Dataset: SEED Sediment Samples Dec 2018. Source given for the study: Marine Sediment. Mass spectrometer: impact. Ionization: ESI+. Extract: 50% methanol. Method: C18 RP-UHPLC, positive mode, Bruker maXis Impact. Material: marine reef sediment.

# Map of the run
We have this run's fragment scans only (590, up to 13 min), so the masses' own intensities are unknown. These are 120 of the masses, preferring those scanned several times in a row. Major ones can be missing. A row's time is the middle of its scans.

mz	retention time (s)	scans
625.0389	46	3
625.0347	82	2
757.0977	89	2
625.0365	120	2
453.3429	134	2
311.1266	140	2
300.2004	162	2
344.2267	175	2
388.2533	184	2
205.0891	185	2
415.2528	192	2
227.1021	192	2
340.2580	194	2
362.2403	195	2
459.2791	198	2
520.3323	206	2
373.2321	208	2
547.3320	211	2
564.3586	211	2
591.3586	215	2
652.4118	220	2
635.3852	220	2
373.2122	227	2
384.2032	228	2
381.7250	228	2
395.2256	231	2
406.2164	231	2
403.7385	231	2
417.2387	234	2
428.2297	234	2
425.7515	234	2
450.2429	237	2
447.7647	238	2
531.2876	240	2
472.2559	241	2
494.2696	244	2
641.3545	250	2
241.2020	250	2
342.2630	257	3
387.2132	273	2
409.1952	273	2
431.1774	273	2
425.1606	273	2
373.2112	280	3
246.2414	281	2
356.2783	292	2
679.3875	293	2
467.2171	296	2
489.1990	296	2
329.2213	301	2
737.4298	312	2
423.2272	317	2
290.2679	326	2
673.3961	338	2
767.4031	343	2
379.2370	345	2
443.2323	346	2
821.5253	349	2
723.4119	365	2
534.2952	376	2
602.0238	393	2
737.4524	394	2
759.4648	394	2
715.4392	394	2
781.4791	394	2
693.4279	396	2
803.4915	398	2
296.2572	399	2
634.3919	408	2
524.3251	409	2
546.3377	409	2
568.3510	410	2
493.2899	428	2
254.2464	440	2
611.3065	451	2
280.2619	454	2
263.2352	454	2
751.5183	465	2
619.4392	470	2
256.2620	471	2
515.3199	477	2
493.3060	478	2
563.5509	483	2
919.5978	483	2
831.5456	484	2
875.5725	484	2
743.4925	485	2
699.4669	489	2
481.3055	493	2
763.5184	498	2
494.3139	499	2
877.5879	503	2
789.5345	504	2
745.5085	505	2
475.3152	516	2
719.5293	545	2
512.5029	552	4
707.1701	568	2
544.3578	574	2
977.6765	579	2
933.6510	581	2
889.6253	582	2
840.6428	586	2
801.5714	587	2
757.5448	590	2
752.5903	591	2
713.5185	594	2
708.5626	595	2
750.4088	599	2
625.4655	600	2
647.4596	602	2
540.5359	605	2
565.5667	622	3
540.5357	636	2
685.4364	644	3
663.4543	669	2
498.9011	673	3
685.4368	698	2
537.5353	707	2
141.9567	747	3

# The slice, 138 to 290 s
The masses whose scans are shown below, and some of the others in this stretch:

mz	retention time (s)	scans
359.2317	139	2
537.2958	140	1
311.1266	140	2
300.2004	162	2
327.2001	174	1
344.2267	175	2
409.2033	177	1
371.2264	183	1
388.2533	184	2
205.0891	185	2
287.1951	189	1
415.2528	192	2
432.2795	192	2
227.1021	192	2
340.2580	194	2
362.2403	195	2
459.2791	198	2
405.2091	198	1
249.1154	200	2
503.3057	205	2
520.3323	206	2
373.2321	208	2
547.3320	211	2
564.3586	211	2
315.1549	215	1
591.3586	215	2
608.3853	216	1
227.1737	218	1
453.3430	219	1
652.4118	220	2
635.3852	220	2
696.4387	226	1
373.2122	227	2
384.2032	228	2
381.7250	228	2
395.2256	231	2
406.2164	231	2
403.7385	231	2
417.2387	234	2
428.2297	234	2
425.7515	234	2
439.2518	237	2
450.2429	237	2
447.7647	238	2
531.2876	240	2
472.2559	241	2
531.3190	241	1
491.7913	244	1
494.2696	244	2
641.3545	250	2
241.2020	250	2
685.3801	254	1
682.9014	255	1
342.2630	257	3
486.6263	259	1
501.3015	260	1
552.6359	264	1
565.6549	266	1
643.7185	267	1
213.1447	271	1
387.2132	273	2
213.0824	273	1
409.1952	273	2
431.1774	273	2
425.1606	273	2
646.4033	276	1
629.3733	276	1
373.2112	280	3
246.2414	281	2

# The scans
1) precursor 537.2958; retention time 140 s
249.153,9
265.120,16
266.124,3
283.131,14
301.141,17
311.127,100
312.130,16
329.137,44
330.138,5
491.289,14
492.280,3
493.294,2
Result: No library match. Candidate ion formulas, none certain: C28H45N2O6S+, score 0.13.

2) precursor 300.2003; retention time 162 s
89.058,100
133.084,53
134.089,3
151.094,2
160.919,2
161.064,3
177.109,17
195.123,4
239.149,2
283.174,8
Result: C12H26O7, seen as [M+NH4]+; assigned to Hexaethylene glycol, OCCOCCOCCOCCOCCOCCO.
Ranked candidates for C12H26O7 [M+NH4]+: Hexaethylene glycol, OCCOCCOCCOCCOCCOCCO (94%) | something else (6%)
Peak formulas, by exact mass: 89.058 C4H9O2+ (piece *CCOCCO) | 133.084 C6H13O3+ (piece *CCOCCOCCO) | 283.174 C12H27O7+ (loss of NH3)

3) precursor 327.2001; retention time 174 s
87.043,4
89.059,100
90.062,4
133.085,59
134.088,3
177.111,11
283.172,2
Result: C14H30O8, seen as [M+H]+; assigned to heptaethylene glycol, OCCOCCOCCOCCOCCOCCOCCO. Likely class: Organooxygen compounds.
Ranked candidates for C14H30O8 [M+H]+: heptaethylene glycol, OCCOCCOCCOCCOCCOCCOCCO (99%) | something else (1%)
Peak formulas, by exact mass: 87.043 C4H7O2+ | 89.059 C4H9O2+ (piece *CCOCCO) | 133.085 C6H13O3+ (piece *CCOCCOCCO) | 177.111 C8H17O4+ (piece *CCOCCOCCOCCO)

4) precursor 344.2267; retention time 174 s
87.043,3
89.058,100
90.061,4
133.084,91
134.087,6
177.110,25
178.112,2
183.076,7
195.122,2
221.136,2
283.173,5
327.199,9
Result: Appears at about the same time as scan 3, and the two masses fit one molecule, C14H30O8, as [M+H]+ there and [M+NH4]+ here. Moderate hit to heptaethylene glycol, OCCOCCOCCOCCOCCOCCOCCO; C14H30O8 as [M+NH4]+. The formula is firmer than the structure.
Peak formulas, by exact mass: 87.043 C4H7O2+ | 89.058 C4H9O2+ | 133.084 C6H13O3+ | 195.122 C8H19O5+ (loss of C6H15NO3)

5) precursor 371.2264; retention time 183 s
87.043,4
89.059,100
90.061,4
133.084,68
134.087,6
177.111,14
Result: C16H34O9, seen as [M+H]+; assigned to Octaethylene glycol, OCCOCCOCCOCCOCCOCCOCCOCCO.
Ranked candidates for C16H34O9 [M+H]+: Octaethylene glycol, OCCOCCOCCOCCOCCOCCOCCOCCO (92%) | something else (8%)
Peak formulas, by exact mass: 87.043 C4H7O2+ | 89.059 C4H9O2+ (piece *CCOCCO) | 133.084 C6H13O3+ (piece *CCOCCOCCO) | 177.111 C8H17O4+ (piece *CCOCCOCCOCCO)

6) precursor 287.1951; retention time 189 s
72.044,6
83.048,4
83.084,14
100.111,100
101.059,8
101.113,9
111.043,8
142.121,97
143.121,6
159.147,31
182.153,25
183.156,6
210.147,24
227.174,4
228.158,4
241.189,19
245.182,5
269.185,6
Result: Ion C14H27N2O4+, likely [M+H]+ of C14H26N2O4; structure open.
Ranked candidates for C14H26N2O4 [M+H]+: CC(=O)NCCCCCCNC(=O)CCCCC(=O)O (in silico) (23%) | something else (77%)
Peak formulas, by exact mass: 72.044 C3H6NO+ | 83.084 C6H11+ | 100.111 C6H14N+ (loss of C8H13NO4) | 101.059 C5H9O2+ (loss of C9H18N2O2) | 111.043 C6H7O2+ (loss of C8H20N2O2) | 142.121 C8H16NO+ (loss of C6H11NO3) | 159.147 C8H19N2O+ (loss of C6H8O3) | 182.153 C11H20NO+ (loss of C3H7NO3) | 210.147 C12H20NO2+ (loss of C2H7NO2) | 228.158 C12H22NO3+ (loss of C2H5NO) | 241.189 C13H25N2O2+ (loss of CH2O2) | 245.182 C12H25N2O3+ (loss of C2H2O) | 269.185 C14H25N2O3+ (loss of H2O)

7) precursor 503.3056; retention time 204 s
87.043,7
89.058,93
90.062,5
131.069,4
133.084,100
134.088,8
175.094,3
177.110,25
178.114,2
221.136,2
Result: Putatively undecaethylene glycol (C22H46O12, [M+H]+): OCCOCCOCCOCCOCCOCCOCCOCCOCCOCCOCCO.
Peak formulas, by exact mass: 87.043 C4H7O2+ | 89.058 C4H9O2+ (piece *CCOCCO) | 131.069 C6H11O3+ | 133.084 C6H13O3+ (piece *CCOCCOCCO) | 175.094 C8H15O4+ | 177.110 C8H17O4+ (piece *CCOCCOCCOCCO) | 221.136 C10H21O5+ (piece *CCOCCOCCOCCOCCO)

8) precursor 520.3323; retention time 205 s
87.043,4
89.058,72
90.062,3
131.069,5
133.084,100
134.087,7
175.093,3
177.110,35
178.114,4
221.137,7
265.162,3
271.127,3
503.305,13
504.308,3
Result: Appears at about the same time as scan 7, and together they fit one molecule, C22H46O12, as [M+H]+ there and [M+NH4]+ here. undecaethylene glycol, C22H46O12, [M+NH4]+, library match (level 2). SMILES C(COCCOCCOCCOCCOCCOCCO)OCCOCCOCCOCCO.
Peak formulas, by exact mass: 87.043 C4H7O2+ | 89.058 C4H9O2+ (piece *CCOCCO) | 131.069 C6H11O3+ | 133.084 C6H13O3+ (piece *CCOCCOCCO) | 175.093 C8H15O4+ | 177.110 C8H17O4+ (piece *CCOCCOCCOCCO) | 221.137 C10H21O5+ (piece *CCOCCOCCOCCOCCO)

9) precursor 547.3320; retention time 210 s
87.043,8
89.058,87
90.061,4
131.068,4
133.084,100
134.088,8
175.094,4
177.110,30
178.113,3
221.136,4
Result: [M+H]+ of C24H50O13, probably dodecaethylene glycol, OCCOCCOCCOCCOCCOCCOCCOCCOCCOCCOCCOCCO.
Ranked candidates for C24H50O13 [M+H]+: dodecaethylene glycol, OCCOCCOCCOCCOCCOCCOCCOCCOCCOCCOCCOCCO (83%) | something else (17%)
Peak formulas, by exact mass: 87.043 C4H7O2+ | 89.058 C4H9O2+ (piece *CCOCCO) | 131.068 C6H11O3+ | 133.084 C6H13O3+ (piece *CCOCCOCCO) | 177.110 C8H17O4+ (piece *CCOCCOCCOCCO)

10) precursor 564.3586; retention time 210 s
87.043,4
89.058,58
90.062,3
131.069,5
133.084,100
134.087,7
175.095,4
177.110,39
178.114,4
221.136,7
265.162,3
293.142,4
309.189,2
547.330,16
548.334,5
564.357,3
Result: Comes out with scan 9, and together they fit one molecule, C24H50O13, as [M+H]+ there and [M+NH4]+ here. [M+NH4]+ of dodecaethylene glycol (C24H50O13); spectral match. OCCOCCOCCOCCOCCOCCOCCOCCOCCOCCOCCOCCO Regioisomers cannot be ruled out by MS2.
Peak formulas, by exact mass: 87.043 C4H7O2+ | 89.058 C4H9O2+ (piece *CCOCCO) | 131.069 C6H11O3+ | 133.084 C6H13O3+ (piece *CCOCCOCCO) | 175.095 C8H15O4+ | 177.110 C8H17O4+ (piece *CCOCCOCCOCCO) | 221.136 C10H21O5+ (piece *CCOCCOCCOCCOCCO) | 265.162 C12H25O6+ (piece *CCOCCOCCOCCOCCOCCO) | 309.189 C14H29O7+ (piece *CCOCCOCCOCCOCCOCCOCCO) | 547.330 C24H51O13+ (loss of NH3) | 564.357 C24H54NO13+ (precursor)

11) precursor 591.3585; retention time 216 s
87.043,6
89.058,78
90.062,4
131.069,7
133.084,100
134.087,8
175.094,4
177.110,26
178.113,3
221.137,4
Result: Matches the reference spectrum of HO-PEG13-OH. Formula C26H54O14, ion [M+H]+, structure C(COCCOCCOCCO)OCCOCCOCCOCCOCCOCCOCCOCCOCCO.
Peak formulas, by exact mass: 87.043 C4H7O2+ | 89.058 C4H9O2+ (piece *CCOCCO) | 131.069 C6H11O3+ | 133.084 C6H13O3+ (piece *CCOCCOCCO) | 175.094 C8H15O4+ | 177.110 C8H17O4+ (piece *CCOCCOCCOCCO) | 221.137 C10H21O5+ (piece *CCOCCOCCOCCOCCO)

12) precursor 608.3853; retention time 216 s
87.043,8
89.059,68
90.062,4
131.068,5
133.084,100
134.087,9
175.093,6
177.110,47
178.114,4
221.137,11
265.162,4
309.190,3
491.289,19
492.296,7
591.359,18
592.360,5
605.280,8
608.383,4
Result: Elutes with scan 11, and together they fit one molecule, C26H54O14, as [M+H]+ there and [M+NH4]+ here. Formula C26H54O14, ion [M+NH4]+. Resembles HO-PEG13-OH (C(O)COCCOCCOCCOCCOCCOCCOCCOCCOCCOCCOCCOCCO) but not peak for peak; possibly an isomer.
Peak formulas, by exact mass: 87.043 C4H7O2+ | 89.059 C4H9O2+ | 133.084 C6H13O3+ | 177.110 C8H17O4+ | 221.137 C10H21O5+ | 608.383 C26H58NO14+ (precursor)

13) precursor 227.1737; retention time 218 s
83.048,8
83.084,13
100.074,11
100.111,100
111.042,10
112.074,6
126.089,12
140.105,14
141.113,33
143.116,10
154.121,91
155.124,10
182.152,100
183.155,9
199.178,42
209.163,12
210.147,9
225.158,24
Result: [M+H]+ of C12H22N2O2; best candidate, uncertain: 1,8-diazacyclotetradecane-2,7-dione, O=C1CCCCC(=O)NCCCCCCN1.
Ranked candidates for C12H22N2O2 [M+H]+: 1,8-diazacyclotetradecane-2,7-dione, O=C1CCCCC(=O)NCCCCCCN1 (58%) | something else (42%)
Peak formulas, by exact mass: 83.048 C5H7O+ (loss of C7H16N2O) | 83.084 C6H11+ (loss of C6H12N2O2) | 100.074 C5H10NO+ (loss of C7H13NO) | 100.111 C6H14N+ (loss of C6H9NO2) | 111.042 C6H7O2+ (loss of C6H16N2) | 112.074 C6H10NO+ (loss of C6H13NO) | 126.089 C7H12NO+ (loss of C5H11NO) | 140.105 C8H14NO+ (loss of C4H9NO) | 154.121 C9H16NO+ (loss of C3H7NO) | 182.152 C11H20NO+ (loss of CH3NO) | 199.178 C11H23N2O+ (loss of CO) | 209.163 C12H21N2O+ (loss of H2O) | 210.147 C12H20NO2+ (loss of NH3)

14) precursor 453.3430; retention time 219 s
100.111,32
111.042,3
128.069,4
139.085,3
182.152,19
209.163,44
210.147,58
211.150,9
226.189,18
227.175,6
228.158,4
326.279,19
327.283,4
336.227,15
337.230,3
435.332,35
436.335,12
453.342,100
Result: Comes out with scan 13, and together they fit one molecule, C12H22N2O2, as [M+H]+ there and [2M+H]+ here. That would make the ion C24H45N4O4+.
Peak formulas, by exact mass: 100.111 C6H14N+ | 111.042 C6H7O2+ | 128.069 C6H10NO2+ | 139.085 C7H11N2O+ | 182.152 C11H20NO+ | 209.163 C12H21N2O+ | 210.147 C12H20NO2+ | 226.189 C12H24N3O+ | 227.175 C17H23+ | 228.158 C12H22NO3+ | 453.342 C24H45N4O4+ (precursor)

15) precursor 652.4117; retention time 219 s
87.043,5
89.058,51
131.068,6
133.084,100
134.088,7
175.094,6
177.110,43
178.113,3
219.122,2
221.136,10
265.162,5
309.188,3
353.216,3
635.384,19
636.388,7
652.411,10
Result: C28H58O15, [M+NH4]+: HO-PEG14-OH or an isomer (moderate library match). O(CCOCCOCCOCCOCCO)CCOCCOCCOCCOCCOCCOCCOCCOCCO.
Peak formulas, by exact mass: 87.043 C4H7O2+ | 89.058 C4H9O2+ | 131.068 C6H11O3+ | 133.084 C6H13O3+ | 175.094 C8H15O4+ | 177.110 C8H17O4+ | 221.136 C10H21O5+ | 652.411 C28H62NO15+ (precursor)

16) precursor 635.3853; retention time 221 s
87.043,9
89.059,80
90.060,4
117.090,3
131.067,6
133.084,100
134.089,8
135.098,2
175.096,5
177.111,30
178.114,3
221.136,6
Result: Comes out with scan 15, and together they fit one molecule, C28H58O15, as [M+NH4]+ there and [M+H]+ here. [M+H]+ of C28H58O15, probably HO-PEG14-OH, OCCOCCOCCOCCOCCOCCOCCOCCOCCOCCOCCOCCOCCOCCO.
Ranked candidates for C28H58O15 [M+H]+: HO-PEG14-OH, OCCOCCOCCOCCOCCOCCOCCOCCOCCOCCOCCOCCOCCOCCO (82%) | something else (18%)
Peak formulas, by exact mass: 87.043 C4H7O2+ | 89.059 C4H9O2+ (piece *CCOCCO) | 131.067 C6H11O3+ | 133.084 C6H13O3+ (piece *CCOCCOCCO) | 175.096 C8H15O4+ | 177.111 C8H17O4+ (piece *CCOCCOCCOCCO) | 221.136 C10H21O5+ (piece *CCOCCOCCOCCOCCO)

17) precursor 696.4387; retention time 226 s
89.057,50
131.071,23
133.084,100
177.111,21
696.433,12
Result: Ion formula C30H66NO16+; adduct and structure open.
Peak formulas, by exact mass: 133.084 C6H13O3+ | 177.111 C8H17O4+ | 696.433 C30H66NO16+ (precursor)

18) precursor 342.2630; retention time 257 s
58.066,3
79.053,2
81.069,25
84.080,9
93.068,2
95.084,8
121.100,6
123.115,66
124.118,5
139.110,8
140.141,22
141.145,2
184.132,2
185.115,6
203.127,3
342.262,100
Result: Ion formula C19H36NO4+; adduct and structure open. Likely class: Fatty Acyls.
Peak formulas, by exact mass: 81.069 C6H9+ | 84.080 C5H10N+ | 95.084 C7H11+ | 121.100 C9H13+ | 123.115 C9H15+ | 139.110 C9H15O+ | 140.141 C9H18N+ | 185.115 C10H17O3+ (loss of C9H19NO) | 203.127 C10H19O4+ (loss of C9H17N) | 342.262 C19H36NO4+ (precursor)

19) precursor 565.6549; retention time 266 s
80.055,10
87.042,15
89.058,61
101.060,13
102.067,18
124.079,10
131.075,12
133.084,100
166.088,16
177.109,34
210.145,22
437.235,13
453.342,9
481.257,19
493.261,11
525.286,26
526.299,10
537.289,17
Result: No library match. Formula: undetermined. Small ions: 101.060 C5H9O2+, 89.058 C4H9O2+, 87.042 C4H7O2+. Possible markers: 89.058 (polyethylene glycol unit).

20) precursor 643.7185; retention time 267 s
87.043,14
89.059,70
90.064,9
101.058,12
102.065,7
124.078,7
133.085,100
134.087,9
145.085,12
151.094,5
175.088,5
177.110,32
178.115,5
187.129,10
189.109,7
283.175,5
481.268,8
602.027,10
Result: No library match. Formula: undetermined. Small ions: 89.059 C4H9O2+, 87.043 C4H7O2+. Possible markers: 89.059 (polyethylene glycol unit).

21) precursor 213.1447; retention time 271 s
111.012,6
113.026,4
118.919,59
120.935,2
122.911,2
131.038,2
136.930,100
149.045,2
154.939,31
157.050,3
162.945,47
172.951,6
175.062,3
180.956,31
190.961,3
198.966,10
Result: Likely inorganic or metal-containing ion.

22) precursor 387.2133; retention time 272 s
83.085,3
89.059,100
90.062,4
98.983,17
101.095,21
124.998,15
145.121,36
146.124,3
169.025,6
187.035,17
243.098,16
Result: [M+H]+ of C16H35O8P, probably bis[2-(2-butoxyethoxy)ethyl] hydrogen phosphate, CCCCOCCOCCOP(=O)(O)OCCOCCOCCCC.
Ranked candidates for C16H35O8P [M+H]+: bis[2-(2-butoxyethoxy)ethyl] hydrogen phosphate, CCCCOCCOCCOP(=O)(O)OCCOCCOCCCC (70%) | something else (30%)
Peak formulas, by exact mass: 89.059 C4H9O2+ | 98.983 H4O4P+ | 101.095 C6H13O+ (piece *CCOCCCC) | 124.998 C2H6O4P+ | 145.121 C8H17O2+ (piece *CCOCCOCCCC) | 187.035 C4H12O6P+ | 243.098 C8H20O6P+ (piece *OP(=O)(O)OCCOCCOCCCC)

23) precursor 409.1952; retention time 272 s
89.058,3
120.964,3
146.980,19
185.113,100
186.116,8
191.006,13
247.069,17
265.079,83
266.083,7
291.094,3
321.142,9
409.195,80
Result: Elutes with scan 22, and together they fit one molecule, C16H35O8P, as [M+H]+ there and [M+Na]+ here. [M+Na]+ of C16H35O8P; best candidate, uncertain: bis[2-(2-butoxyethoxy)ethyl] hydrogen phosphate, CCCCOCCOCCOP(=O)(O)OCCOCCOCCCC.
Ranked candidates for C16H35O8P [M+Na]+: bis[2-(2-butoxyethoxy)ethyl] hydrogen phosphate, CCCCOCCOCCOP(=O)(O)OCCOCCOCCCC (69%) | something else (31%)
Peak formulas, by exact mass: 146.980 C2H5NaO4P+ | 185.113 C8H18NaO3+ | 191.006 C4H9NaO5P+ | 247.069 C8H17NaO5P+ (loss of C8H18O3) | 265.079 C8H19NaO6P+ (loss of C8H16O2) | 409.195 C16H35NaO8P+ (precursor)

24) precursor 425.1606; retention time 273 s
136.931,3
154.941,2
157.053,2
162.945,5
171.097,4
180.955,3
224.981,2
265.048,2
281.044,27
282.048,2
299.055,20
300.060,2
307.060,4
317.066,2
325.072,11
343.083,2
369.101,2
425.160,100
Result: Likely metal adduct ion.

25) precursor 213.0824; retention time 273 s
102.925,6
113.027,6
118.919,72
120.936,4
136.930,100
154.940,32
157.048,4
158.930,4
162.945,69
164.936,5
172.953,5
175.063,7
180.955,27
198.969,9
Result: Likely inorganic or metal-containing ion.

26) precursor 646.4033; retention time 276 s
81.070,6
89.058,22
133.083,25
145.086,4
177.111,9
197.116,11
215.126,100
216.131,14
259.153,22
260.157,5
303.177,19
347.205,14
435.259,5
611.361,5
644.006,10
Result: Ion C29H60NO14+, likely [M+NH4]+ of C29H56O14; structure open.
Ranked candidates for C29H56O14 [M+NH4]+: O=C(O)CCCCCCCC(=O)OCCOCCOCCOCCOCCOCCOCCOCCOCCOCCO (in silico) (16%) | something else (84%)
Peak formulas, by exact mass: 89.058 C4H9O2+ | 133.083 C6H13O3+ | 177.111 C8H17O4+ | 197.116 C11H17O3+ | 215.126 C11H19O4+ | 259.153 C13H23O5+ | 303.177 C15H27O6+ | 611.361 C29H55O13+ (loss of H2O + NH3)

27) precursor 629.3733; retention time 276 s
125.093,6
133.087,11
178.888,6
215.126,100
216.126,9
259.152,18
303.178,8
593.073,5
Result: Appears at about the same time as scan 26, and the two masses fit one molecule, C29H56O14, as [M+NH4]+ there and [M+H]+ here. The ion is then C29H57O14+.
Ranked candidates for C29H56O14 [M+H]+: O=C(O)CCCCCCCC(=O)OCCOCCOCCOCCOCCOCCOCCOCCOCCOCCO (in silico) (14%) | O=C(CCCCCCCC(=O)OCCOCCOCCOCCOCCO)OCCOCCOCCOCCOCCO (in silico) (3%) | O=C(CCCCCCCC(=O)OCCOCCOCCOCCOCCOCCO)OCCOCCOCCOCCO (in silico) (3%) | something else (80%)
Peak formulas, by exact mass: 125.093 C8H13O+ | 215.126 C11H19O4+ | 259.152 C13H23O5+ | 303.178 C15H27O6+

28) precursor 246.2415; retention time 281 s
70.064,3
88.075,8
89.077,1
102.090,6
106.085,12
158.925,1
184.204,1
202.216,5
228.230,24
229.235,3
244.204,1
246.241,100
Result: Ion formula C14H32NO2+; adduct and structure open.
Ranked candidates: 2-[decyl(2-hydroxyethyl)amino]ethanol, CCCCCCCCCCN(CCO)CCO as [M+H]+ (43%) | Myristic acid, CCCCCCCCCCCCCC(=O)O as [M+NH4]+ (12%) | something else (45%)
Peak formulas, by exact mass: 70.064 C4H8N+ | 88.075 C4H10NO+ (loss of C10H22O) | 102.090 C5H12NO+ (loss of C9H20O) | 106.085 C4H12NO2+ (loss of C10H20) | 184.204 C12H26N+ (loss of C2H6O2) | 228.230 C14H30NO+ (loss of H2O) | 246.241 C14H32NO2+ (precursor)

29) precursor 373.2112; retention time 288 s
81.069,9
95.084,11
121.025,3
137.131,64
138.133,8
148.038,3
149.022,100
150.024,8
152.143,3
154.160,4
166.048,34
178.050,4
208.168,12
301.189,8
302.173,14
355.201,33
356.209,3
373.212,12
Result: Ion C21H29N2O4+, likely [M+H]+ of C21H28N2O4; structure open.
Peak formulas, by exact mass: 81.069 C6H9+ | 95.084 C7H11+ | 137.131 C10H17+ | 149.022 C8H5O3+ | 166.048 C8H8NO3+ | 208.168 C13H22NO+ (loss of C8H7NO3) | 301.189 C18H25N2O2+ (loss of C3H4O2) | 302.173 C18H24NO3+ (loss of C3H5NO) | 373.212 C21H29N2O4+ (precursor)

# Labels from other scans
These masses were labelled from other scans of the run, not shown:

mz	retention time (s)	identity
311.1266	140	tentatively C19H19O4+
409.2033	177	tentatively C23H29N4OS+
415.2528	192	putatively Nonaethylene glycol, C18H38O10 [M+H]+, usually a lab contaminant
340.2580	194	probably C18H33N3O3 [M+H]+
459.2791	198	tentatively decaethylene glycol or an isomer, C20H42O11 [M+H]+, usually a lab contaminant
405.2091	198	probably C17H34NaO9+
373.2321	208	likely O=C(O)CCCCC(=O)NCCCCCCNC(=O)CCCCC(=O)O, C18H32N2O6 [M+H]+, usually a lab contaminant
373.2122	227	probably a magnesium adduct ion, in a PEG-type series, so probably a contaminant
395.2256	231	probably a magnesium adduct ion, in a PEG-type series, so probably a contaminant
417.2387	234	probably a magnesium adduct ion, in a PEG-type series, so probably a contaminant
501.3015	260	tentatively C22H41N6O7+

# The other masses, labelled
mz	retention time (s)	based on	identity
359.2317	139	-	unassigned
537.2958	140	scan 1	unassigned
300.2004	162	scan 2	Hexaethylene glycol, C12H26O7 [M+NH4]+, usually a lab contaminant
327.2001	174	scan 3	heptaethylene glycol, C14H30O8 [M+H]+, usually a lab contaminant
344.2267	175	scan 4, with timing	probably [M+NH4]+ of the molecule that gives 327.2001 (heptaethylene glycol), usually a lab contaminant
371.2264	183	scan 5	Octaethylene glycol, C16H34O9 [M+H]+, usually a lab contaminant
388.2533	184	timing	probably [M+NH4]+ of the molecule that gives 371.2264 (Octaethylene glycol), usually a lab contaminant
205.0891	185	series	probably a PEG-type polymer or detergent, in a series 44.026 Da apart in neutral mass
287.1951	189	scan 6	probably C14H26N2O4 [M+H]+
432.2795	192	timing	probably [M+NH4]+ of the molecule that gives 415.2528 (putatively Nonaethylene glycol), usually a lab contaminant
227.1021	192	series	probably a PEG-type polymer or detergent, in a series 44.026 Da apart in neutral mass
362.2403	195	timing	probably [M+Na]+ of the molecule that gives 340.2580 (C18H33N3O3)
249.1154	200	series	probably a PEG-type polymer or detergent, in a series 44.026 Da apart in neutral mass
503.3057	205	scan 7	putatively undecaethylene glycol, C22H46O12 [M+H]+, usually a lab contaminant
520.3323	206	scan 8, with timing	probably [M+NH4]+ of the molecule that gives 503.3057 (putatively undecaethylene glycol), usually a lab contaminant
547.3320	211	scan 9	likely dodecaethylene glycol, C24H50O13 [M+H]+, usually a lab contaminant
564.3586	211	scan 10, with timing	probably [M+NH4]+ of the molecule that gives 547.3320 (likely dodecaethylene glycol), usually a lab contaminant
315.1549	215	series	probably a PEG-type polymer or detergent, in a series 44.026 Da apart in neutral mass
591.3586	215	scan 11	putatively HO-PEG13-OH, C26H54O14 [M+H]+, usually a lab contaminant
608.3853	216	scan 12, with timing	probably [M+NH4]+ of the molecule that gives 591.3586 (putatively HO-PEG13-OH), usually a lab contaminant
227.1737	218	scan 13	tentatively 1,8-diazacyclotetradecane-2,7-dione, C12H22N2O2 [M+H]+, usually a lab contaminant
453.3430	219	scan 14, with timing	probably [2M+H]+ of the molecule that gives 227.1737 (tentatively 1,8-diazacyclotetradecane-2,7-dione), usually a lab contaminant
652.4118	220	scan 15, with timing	probably [M+NH4]+ of the molecule that gives 635.3852 (likely HO-PEG14-OH), usually a lab contaminant
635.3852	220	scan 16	likely HO-PEG14-OH, C28H58O15 [M+H]+, usually a lab contaminant
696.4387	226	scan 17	C30H66NO16+, in a PEG-type series, so probably a contaminant
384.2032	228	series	probably a PEG-type polymer or detergent, in a series 44.026 Da apart in neutral mass
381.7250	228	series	probably a PEG-type polymer or detergent, in a series 44.026 Da apart in neutral mass
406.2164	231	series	probably a PEG-type polymer or detergent, in a series 44.026 Da apart in neutral mass
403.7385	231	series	probably a PEG-type polymer or detergent, in a series 44.026 Da apart in neutral mass
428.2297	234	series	probably a PEG-type polymer or detergent, in a series 44.026 Da apart in neutral mass
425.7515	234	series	probably a PEG-type polymer or detergent, in a series 44.026 Da apart in neutral mass
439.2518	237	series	probably a PEG-type polymer or detergent, in a series 44.026 Da apart in neutral mass
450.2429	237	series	probably a PEG-type polymer or detergent, in a series 44.026 Da apart in neutral mass
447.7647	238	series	probably a PEG-type polymer or detergent, in a series 44.026 Da apart in neutral mass
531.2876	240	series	probably a PEG-type polymer or detergent, in a series 44.026 Da apart in neutral mass
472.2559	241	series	probably a PEG-type polymer or detergent, in a series 44.026 Da apart in neutral mass
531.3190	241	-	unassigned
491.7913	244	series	probably a PEG-type polymer or detergent, in a series 44.026 Da apart in neutral mass
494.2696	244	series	probably a PEG-type polymer or detergent, in a series 44.026 Da apart in neutral mass
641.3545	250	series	probably a PEG-type polymer or detergent, in a series 44.026 Da apart in neutral mass
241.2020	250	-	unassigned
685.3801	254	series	probably a PEG-type polymer or detergent, in a series 44.026 Da apart in neutral mass
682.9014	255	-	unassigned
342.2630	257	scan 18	C19H36NO4+
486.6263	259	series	probably a PEG-type polymer or detergent, in a series 44.026 Da apart in neutral mass
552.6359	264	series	probably a PEG-type polymer or detergent, in a series 44.026 Da apart in neutral mass
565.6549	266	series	probably a PEG-type polymer or detergent, in a series 44.026 Da apart in neutral mass
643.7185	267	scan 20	unassigned
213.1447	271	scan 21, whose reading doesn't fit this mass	unassigned
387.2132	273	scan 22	likely bis[2-(2-butoxyethoxy)ethyl] hydrogen phosphate, C16H35O8P [M+H]+, usually a lab contaminant
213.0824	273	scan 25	probably an inorganic or metal-containing ion
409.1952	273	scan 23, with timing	probably [M+Na]+ of the molecule that gives 387.2132 (C16H35O8P), usually a lab contaminant
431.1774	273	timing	probably [M+2Na-H]+ of the molecule that gives 387.2132 (C16H35O8P), usually a lab contaminant
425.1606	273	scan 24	probably a metal adduct ion
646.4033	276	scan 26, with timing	probably [M+NH4]+ of the molecule that gives 629.3733 (C29H56O14)
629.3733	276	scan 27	probably C29H56O14 [M+H]+
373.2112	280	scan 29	probably C21H28N2O4 [M+H]+
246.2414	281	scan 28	C14H32NO2+

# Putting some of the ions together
- At 174 s, 2 masses probably come from one molecule, heptaethylene glycol (C14H30O8), usually a lab contaminant: 327.2001 [M+H]+ and 344.2267 [M+NH4]+.
- At 183 s, 2 masses probably come from one molecule, Octaethylene glycol (C16H34O9), usually a lab contaminant: 371.2264 [M+H]+ and 388.2533 [M+NH4]+.
- At 192 s, 2 masses probably come from one molecule, putatively Nonaethylene glycol (C18H38O10), usually a lab contaminant: 415.2528 [M+H]+ and 432.2795 [M+NH4]+.
- At 194 s, 2 masses probably come from one molecule, C18H33N3O3: 340.2580 [M+H]+ and 362.2403 [M+Na]+.
- At 205 s, 2 masses probably come from one molecule, putatively undecaethylene glycol (C22H46O12), usually a lab contaminant: 503.3057 [M+H]+ and 520.3323 [M+NH4]+.
- At 211 s, 2 masses probably come from one molecule, likely dodecaethylene glycol (C24H50O13), usually a lab contaminant: 547.3320 [M+H]+ and 564.3586 [M+NH4]+.
- At 215 s, 2 masses probably come from one molecule, putatively HO-PEG13-OH (C26H54O14), usually a lab contaminant: 591.3586 [M+H]+ and 608.3853 [M+NH4]+.
- At 218 s, 2 masses probably come from one molecule, tentatively 1,8-diazacyclotetradecane-2,7-dione (C12H22N2O2), usually a lab contaminant: 227.1737 [M+H]+ and 453.3430 [2M+H]+.
- At 220 s, 2 masses probably come from one molecule, likely HO-PEG14-OH (C28H58O15), usually a lab contaminant: 635.3852 [M+H]+ and 652.4118 [M+NH4]+.
- At 273 s, 3 masses probably come from one molecule, likely bis[2-(2-butoxyethoxy)ethyl] hydrogen phosphate (C16H35O8P), usually a lab contaminant: 387.2132 [M+H]+, 409.1952 [M+Na]+ and 431.1774 [M+2Na-H]+.
- At 276 s, 2 masses probably come from one molecule, C29H56O14: 629.3733 [M+H]+ and 646.4033 [M+NH4]+.